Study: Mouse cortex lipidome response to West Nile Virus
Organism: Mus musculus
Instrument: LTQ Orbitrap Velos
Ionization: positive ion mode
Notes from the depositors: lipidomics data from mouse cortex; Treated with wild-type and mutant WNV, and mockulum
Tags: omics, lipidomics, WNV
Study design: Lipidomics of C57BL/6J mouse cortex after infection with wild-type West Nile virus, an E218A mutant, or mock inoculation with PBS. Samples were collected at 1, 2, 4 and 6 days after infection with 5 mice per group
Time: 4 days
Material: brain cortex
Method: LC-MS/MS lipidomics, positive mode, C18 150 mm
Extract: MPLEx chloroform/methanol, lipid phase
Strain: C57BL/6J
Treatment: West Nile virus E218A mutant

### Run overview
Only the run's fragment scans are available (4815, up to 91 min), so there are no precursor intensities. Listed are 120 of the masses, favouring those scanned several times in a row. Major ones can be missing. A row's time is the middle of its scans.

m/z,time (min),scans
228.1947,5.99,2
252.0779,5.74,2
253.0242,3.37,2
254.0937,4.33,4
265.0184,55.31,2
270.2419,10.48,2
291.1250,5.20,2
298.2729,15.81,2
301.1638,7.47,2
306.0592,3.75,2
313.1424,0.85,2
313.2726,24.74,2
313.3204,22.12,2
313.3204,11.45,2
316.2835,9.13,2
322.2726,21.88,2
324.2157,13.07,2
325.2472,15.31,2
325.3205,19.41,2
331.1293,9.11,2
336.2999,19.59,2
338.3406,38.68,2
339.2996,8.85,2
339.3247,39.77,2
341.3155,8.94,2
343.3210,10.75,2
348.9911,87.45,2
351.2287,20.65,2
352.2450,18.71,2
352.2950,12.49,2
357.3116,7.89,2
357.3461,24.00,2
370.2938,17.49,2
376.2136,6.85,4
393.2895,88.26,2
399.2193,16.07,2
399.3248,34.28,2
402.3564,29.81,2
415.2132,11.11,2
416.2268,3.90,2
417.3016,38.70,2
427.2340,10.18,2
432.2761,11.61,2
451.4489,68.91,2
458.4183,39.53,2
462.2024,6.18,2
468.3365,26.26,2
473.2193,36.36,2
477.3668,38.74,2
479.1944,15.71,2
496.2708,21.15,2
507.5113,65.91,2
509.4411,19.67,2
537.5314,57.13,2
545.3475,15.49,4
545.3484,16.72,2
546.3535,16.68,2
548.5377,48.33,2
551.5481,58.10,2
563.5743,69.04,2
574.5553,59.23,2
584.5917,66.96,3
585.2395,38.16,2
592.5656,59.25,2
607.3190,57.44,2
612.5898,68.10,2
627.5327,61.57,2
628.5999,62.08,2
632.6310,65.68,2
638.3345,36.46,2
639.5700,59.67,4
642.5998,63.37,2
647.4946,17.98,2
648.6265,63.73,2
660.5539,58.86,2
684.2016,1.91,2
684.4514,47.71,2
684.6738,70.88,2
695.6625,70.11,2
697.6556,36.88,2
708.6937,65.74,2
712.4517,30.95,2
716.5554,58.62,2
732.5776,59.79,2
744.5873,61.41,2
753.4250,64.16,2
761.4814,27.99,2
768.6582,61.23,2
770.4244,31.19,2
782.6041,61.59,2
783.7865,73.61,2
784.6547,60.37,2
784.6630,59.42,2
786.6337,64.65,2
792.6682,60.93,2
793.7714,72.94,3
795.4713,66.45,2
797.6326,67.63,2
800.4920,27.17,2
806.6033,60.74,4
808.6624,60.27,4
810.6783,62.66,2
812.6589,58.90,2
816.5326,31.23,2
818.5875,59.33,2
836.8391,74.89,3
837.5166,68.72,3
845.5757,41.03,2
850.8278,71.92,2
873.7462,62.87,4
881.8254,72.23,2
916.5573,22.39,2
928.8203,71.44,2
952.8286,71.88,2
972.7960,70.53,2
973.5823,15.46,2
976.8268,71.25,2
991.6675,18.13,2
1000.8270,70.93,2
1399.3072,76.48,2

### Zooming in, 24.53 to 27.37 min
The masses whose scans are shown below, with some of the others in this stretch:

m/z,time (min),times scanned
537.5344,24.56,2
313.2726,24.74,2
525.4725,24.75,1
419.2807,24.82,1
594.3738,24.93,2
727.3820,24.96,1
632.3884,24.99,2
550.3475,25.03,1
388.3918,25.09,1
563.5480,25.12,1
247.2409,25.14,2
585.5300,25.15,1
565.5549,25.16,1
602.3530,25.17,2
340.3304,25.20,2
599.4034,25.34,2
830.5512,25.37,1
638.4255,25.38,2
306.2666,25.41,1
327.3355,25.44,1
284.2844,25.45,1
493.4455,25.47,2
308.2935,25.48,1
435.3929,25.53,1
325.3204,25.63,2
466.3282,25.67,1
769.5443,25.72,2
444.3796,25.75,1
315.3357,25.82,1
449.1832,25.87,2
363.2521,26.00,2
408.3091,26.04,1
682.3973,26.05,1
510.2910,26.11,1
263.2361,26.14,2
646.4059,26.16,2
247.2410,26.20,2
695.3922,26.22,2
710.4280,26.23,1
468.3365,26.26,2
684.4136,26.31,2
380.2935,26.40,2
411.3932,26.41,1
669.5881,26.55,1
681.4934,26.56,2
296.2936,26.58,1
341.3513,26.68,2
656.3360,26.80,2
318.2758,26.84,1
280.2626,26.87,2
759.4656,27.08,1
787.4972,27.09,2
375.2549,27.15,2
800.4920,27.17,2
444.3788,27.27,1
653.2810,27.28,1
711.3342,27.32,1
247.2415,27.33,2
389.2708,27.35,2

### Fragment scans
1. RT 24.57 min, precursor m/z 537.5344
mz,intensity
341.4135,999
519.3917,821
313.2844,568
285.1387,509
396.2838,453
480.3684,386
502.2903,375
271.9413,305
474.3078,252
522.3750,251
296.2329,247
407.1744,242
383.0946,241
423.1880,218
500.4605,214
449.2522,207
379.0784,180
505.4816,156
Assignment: Likely siloxane background ion. This scan alone may not settle the call. (p = 0.93)

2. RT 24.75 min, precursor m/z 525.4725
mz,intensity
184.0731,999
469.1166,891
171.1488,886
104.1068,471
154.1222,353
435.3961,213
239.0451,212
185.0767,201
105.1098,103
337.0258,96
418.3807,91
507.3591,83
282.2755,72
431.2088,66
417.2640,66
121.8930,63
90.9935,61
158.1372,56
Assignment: Low-mass fragments fit 171.1488 C9H19N2O+, 104.1068 C5H14NO+. Commonly read as 104.1068 (choline), though other structures fit. No confident formula. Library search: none.

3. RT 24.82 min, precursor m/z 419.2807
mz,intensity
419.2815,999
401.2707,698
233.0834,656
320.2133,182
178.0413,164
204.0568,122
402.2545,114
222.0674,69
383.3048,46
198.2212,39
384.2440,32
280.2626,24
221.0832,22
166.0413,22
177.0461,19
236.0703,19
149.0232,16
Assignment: Precursor loses NH3 to 402.2545, H2O to 401.2707. Formula candidates: C25H40ClN2O+ 0.55. Top candidate: [M+H]+ of C25H39ClN2O. Under C25H40ClN2O+: assigned ions: 402.2545 C25H37ClNO+, 401.2707 C25H38ClN2+, 384.2440 C25H35ClN+, 383.3048 C25H39N2O+, 320.2133 C20H31ClN+, 233.0834 C13H14ClN2+, 222.0674 C12H13ClNO+, 204.0568 C12H11ClN+, 198.2212 C13H28N+, 178.0413 C10H9ClN+. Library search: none.

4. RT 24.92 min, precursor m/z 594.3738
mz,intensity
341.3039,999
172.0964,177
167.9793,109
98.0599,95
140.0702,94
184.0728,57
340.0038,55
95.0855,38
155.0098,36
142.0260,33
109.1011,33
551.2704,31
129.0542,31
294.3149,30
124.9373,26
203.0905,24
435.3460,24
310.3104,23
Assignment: Tentatively the lipid PE 24:1;O (C29H56NO9P, [M+H]+). (p = 0.53).
Fragment ions:
m/z 98.0599 C5H8NO+
m/z 140.0702 C7H10NO2+
m/z 172.0964 C8H14NO3+
m/z 184.0728 C5H15NO4P+
m/z 341.3039 C21H41O3+

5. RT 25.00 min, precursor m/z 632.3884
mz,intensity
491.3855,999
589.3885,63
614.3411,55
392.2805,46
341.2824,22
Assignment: The ion is C32H59NO9P+. (p = 0.90). Likely class: Glycerophospholipids. This scan alone may not settle the call.
Fragment ions:
m/z 392.2805 C23H38NO4+
m/z 491.3855 C27H56O5P+

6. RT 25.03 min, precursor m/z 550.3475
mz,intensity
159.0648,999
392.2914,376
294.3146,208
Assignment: [M+H]+ of C27H52NO8P; a weak lead is CCCCCCCCCCCCC=COCC(COP(=O)(O)OCCNC(=O)CCCCC)OC(C)=O or something close to it. (p = 0.51).
Fragment ions:
m/z 159.0648 C7H11O4+
m/z 294.3146 C20H40N+
m/z 392.2914 C20H43NO4P+

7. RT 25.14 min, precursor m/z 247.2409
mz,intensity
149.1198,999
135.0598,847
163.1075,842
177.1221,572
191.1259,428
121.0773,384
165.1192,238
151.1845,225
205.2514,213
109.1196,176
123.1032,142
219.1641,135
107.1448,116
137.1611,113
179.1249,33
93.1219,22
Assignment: The ion is C18H31+. This scan alone may not settle the call. Much of the strong signal is not assigned to this ion.

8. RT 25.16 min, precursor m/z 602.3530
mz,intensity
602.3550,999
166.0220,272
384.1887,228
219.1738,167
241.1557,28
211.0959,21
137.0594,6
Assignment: [M+Na]+ of C34H49N3O5, probably Cn1c(=O)n(Cc2cc(C(C)(C)C)c(O)c(C(C)(C)C)c2)c(=O)n(Cc2cc(C(C)(C)C)c(O)c(C(C)(C)C)c2)c1=O. (p = 0.77).
Ranked candidates for C34H49N3O5 [M+Na]+:
Cn1c(=O)n(Cc2cc(C(C)(C)C)c(O)c(C(C)(C)C)c2)c(=O)n(Cc2cc(C(C)(C)C)c(O)c(C(C)(C)C)c2)c1=O: 0.77
not listed: 0.23
Fragment ions:
m/z 166.0220 C4H5N3NaO3+
m/z 211.0959 C11H15O4+
m/z 219.1738 C15H23O+ from *Cc1cc(C(C)(C)C)c(O)c(C(C)(C)C)c1
m/z 241.1557 C15H22NaO+
m/z 384.1887 C19H27N3NaO4+
m/z 602.3550 precursor

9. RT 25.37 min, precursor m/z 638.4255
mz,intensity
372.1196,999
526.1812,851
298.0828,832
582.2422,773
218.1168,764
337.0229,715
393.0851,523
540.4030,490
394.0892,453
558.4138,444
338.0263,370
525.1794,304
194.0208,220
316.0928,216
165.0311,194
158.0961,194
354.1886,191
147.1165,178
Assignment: Low-mass fragments fit 158.0961 C11H12N+, 147.1165 C11H15+. No confident formula. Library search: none.

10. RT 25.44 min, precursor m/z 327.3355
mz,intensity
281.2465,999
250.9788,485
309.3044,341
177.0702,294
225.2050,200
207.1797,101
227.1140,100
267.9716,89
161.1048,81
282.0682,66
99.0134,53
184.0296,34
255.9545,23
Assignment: The ion is C20H43N2O+. This scan alone may not settle the call. Much of the strong signal is not assigned to this ion.

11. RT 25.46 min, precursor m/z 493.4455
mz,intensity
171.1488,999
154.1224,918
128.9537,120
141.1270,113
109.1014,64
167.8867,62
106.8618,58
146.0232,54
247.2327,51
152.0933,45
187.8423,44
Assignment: Low-mass fragments fit 154.1224 C9H16NO+, 141.1270 C9H17O+, 109.1014 C8H13+. Formula candidates: C29H57N4O2+ 0.47. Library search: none.

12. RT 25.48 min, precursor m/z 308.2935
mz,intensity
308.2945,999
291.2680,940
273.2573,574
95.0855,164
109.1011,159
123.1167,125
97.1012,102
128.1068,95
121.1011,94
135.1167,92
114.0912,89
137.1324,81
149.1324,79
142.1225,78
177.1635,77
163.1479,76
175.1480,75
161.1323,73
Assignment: Probably FA 20:2 amide, C20H37NO, as [M+H]+. (p = 0.88).
Fragment ions:
m/z 95.0855 C7H11+
m/z 97.1012 C7H13+
m/z 109.1011 C8H13+
m/z 114.0912 C6H12NO+
m/z 121.1011 C9H13+
m/z 123.1167 C9H15+
m/z 128.1068 C7H14NO+
m/z 135.1167 C10H15+
m/z 137.1324 C10H17+
m/z 142.1225 C8H16NO+
m/z 149.1324 C11H17+
m/z 161.1323 C12H17+
m/z 163.1479 C12H19+
m/z 177.1635 C13H21+
m/z 273.2573 C20H33+
m/z 291.2680 C20H35O+
m/z 308.2945 precursor

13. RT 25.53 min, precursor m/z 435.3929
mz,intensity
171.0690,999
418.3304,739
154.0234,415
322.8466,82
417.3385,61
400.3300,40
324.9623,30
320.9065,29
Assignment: The ion is C27H51N2O2+. This scan alone may not settle the call. Much of the strong signal is not assigned to this ion.

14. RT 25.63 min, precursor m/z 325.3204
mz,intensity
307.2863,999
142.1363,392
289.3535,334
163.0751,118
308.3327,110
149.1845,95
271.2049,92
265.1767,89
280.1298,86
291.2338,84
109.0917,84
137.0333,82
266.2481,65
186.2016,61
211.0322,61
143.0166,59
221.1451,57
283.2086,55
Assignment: The ion is C20H41N2O+. This scan alone may not settle the call. (p = 0.94).
Fragment ions:
m/z 266.2481 C17H32NO+

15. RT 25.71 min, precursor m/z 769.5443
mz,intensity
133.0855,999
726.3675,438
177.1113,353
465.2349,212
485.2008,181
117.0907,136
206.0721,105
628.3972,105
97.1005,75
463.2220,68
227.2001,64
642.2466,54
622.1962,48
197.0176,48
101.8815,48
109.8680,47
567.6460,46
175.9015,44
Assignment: Low-mass fragments fit 117.0907 C6H13O2+, 97.1005 C7H13+. No confident formula. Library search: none.

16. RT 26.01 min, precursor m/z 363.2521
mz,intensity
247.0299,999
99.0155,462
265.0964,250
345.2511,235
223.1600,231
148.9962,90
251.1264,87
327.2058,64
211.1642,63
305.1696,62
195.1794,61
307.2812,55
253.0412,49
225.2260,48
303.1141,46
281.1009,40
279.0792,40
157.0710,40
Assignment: Best ion formula, uncertain: C22H35O4+. This scan alone may not settle the call. Much of the strong signal is not assigned to this ion.

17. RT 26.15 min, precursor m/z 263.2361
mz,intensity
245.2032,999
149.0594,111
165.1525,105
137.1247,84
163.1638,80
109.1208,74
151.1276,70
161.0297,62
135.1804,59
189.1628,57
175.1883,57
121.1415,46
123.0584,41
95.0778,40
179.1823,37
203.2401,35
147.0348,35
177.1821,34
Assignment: The ion is C18H31O+. This scan alone may not settle the call. Much of the strong signal is not assigned to this ion.

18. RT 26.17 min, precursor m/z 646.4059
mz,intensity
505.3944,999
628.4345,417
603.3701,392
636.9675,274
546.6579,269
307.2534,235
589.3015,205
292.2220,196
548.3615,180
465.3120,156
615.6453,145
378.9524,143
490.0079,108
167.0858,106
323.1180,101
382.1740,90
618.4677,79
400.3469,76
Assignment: Best ion formula, uncertain: C33H61NO9P+. This scan alone may not settle the call.

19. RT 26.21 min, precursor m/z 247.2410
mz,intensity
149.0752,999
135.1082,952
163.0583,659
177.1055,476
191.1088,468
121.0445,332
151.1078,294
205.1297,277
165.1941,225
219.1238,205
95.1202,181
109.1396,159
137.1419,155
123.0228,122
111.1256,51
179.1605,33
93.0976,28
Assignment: The ion is C18H31+. This scan alone may not settle the call. Much of the strong signal is not assigned to this ion.

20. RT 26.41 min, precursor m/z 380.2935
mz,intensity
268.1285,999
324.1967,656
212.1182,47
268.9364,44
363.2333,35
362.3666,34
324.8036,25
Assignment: The ion is C26H38NO+. This scan alone may not settle the call.

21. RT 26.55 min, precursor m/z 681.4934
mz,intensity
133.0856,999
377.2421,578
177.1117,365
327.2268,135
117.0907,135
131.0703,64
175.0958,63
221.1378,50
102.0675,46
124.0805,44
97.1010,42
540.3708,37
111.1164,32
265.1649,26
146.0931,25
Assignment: Low-mass fragments fit 133.0856 C6H13O3+, 131.0703 C6H11O3+, 117.0907 C6H13O2+. Commonly read as 133.0856 (polyethylene glycol unit), though other structures fit. No confident formula. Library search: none.

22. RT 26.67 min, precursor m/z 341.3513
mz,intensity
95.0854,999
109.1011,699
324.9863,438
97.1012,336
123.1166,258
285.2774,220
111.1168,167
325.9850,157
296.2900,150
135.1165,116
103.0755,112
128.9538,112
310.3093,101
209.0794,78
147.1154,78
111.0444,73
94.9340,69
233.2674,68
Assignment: Best ion formula, uncertain: C21H45N2O+. (p = 0.66).
Ranked candidates for C21H44N2O [M+H]+:
N-[3-(dimethylamino)propyl]hexadecanamide, CCCCCCCCCCCCCCCC(=O)NCCCN(C)C: 0.15
not listed: 0.85
Fragment ions:
m/z 95.0854 C7H11+
m/z 97.1012 C7H13+
m/z 109.1011 C8H13+
m/z 111.1168 C8H15+
m/z 123.1166 C9H15+
m/z 135.1165 C10H15+
m/z 310.3093 C20H40NO+

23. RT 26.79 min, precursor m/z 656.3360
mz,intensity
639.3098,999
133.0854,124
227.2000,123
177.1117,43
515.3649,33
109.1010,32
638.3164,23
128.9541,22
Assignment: Precursor loses NH3 to 639.3098. Formula candidates: C40H47FNO6+ 0.09. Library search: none.

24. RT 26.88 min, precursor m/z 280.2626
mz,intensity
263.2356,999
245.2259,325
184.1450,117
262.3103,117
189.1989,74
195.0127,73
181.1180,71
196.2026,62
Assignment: Precursor loses NH3 to 263.2356, H2O + NH3 to 245.2259. Formula candidates: C18H34NO+ 0.88. Top candidate: [M+H]+ of C18H33NO. Under C18H34NO+: fragment formulas: 263.2356 C18H31O+, 245.2259 C18H29+. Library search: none.

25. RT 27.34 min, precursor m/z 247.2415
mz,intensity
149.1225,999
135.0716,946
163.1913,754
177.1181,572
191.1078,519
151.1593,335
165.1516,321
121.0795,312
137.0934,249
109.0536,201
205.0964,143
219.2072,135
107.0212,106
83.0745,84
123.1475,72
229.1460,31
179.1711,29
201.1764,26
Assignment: The ion is C18H31+. This scan alone may not settle the call. Much of the strong signal is not assigned to this ion.

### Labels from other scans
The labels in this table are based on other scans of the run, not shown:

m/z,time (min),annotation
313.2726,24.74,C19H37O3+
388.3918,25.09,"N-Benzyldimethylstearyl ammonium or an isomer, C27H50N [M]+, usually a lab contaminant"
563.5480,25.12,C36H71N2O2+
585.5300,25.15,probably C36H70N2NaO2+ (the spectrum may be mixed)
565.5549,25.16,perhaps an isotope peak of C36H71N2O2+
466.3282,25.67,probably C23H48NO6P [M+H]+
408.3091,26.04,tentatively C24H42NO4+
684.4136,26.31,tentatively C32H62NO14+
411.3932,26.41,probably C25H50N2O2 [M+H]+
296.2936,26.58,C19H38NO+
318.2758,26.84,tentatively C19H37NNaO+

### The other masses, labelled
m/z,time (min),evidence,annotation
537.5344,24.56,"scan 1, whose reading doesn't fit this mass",unknown
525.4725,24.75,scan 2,unknown
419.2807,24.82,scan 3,unknown
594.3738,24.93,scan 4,"tentatively PE 24:1;O, C29H56NO9P [M+H]+"
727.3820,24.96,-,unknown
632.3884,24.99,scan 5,probably C32H59NO9P+
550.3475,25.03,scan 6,"tentatively CCCCCCCCCCCCC=COCC(COP(=O)(O)OCCNC(=O)CCCCC)OC(C)=O or an isomer, C27H52NO8P [M+H]+"
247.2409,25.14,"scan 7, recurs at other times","probably C18H31+ (the spectrum may be mixed) (perhaps background, or a peak's tail)"
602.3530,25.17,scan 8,"likely Cn1c(=O)n(Cc2cc(C(C)(C)C)c(O)c(C(C)(C)C)c2)c(=O)n(Cc2cc(C(C)(C)C)c(O)c(C(C)(C)C)c2)c1=O, C34H49N3O5 [M+Na]+, usually a lab contaminant"
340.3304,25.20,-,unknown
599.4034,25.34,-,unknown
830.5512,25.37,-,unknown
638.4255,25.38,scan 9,unknown
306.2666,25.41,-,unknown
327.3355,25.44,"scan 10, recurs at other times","probably C20H43N2O+ (the spectrum may be mixed) (perhaps background, or a peak's tail)"
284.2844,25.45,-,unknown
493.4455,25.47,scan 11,unknown
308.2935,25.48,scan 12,"likely FA 20:2 amide, C20H37NO [M+H]+"
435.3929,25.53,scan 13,probably C27H51N2O2+ (the spectrum may be mixed)
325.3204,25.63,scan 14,probably C20H41N2O+
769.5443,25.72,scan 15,unknown
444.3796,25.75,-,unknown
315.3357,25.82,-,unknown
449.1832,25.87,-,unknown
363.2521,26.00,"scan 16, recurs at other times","tentatively C22H35O4+ (the spectrum may be mixed) (perhaps background, or a peak's tail)"
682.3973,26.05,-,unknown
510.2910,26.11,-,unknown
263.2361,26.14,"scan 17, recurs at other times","probably C18H31O+ (the spectrum may be mixed) (perhaps background, or a peak's tail)"
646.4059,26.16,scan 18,tentatively C33H61NO9P+
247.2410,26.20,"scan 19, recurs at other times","probably C18H31+ (the spectrum may be mixed) (perhaps background, or a peak's tail)"
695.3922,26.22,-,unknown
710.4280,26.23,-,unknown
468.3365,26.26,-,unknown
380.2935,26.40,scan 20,probably C26H38NO+
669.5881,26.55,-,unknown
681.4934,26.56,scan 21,unknown
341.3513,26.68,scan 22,tentatively C21H45N2O+
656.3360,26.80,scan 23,unknown
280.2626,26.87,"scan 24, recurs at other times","unknown (perhaps background, or a peak's tail)"
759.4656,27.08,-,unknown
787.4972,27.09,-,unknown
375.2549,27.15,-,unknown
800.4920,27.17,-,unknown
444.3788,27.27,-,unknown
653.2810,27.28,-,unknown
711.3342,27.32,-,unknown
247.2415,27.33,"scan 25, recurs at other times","probably C18H31+ (the spectrum may be mixed) (perhaps background, or a peak's tail)"
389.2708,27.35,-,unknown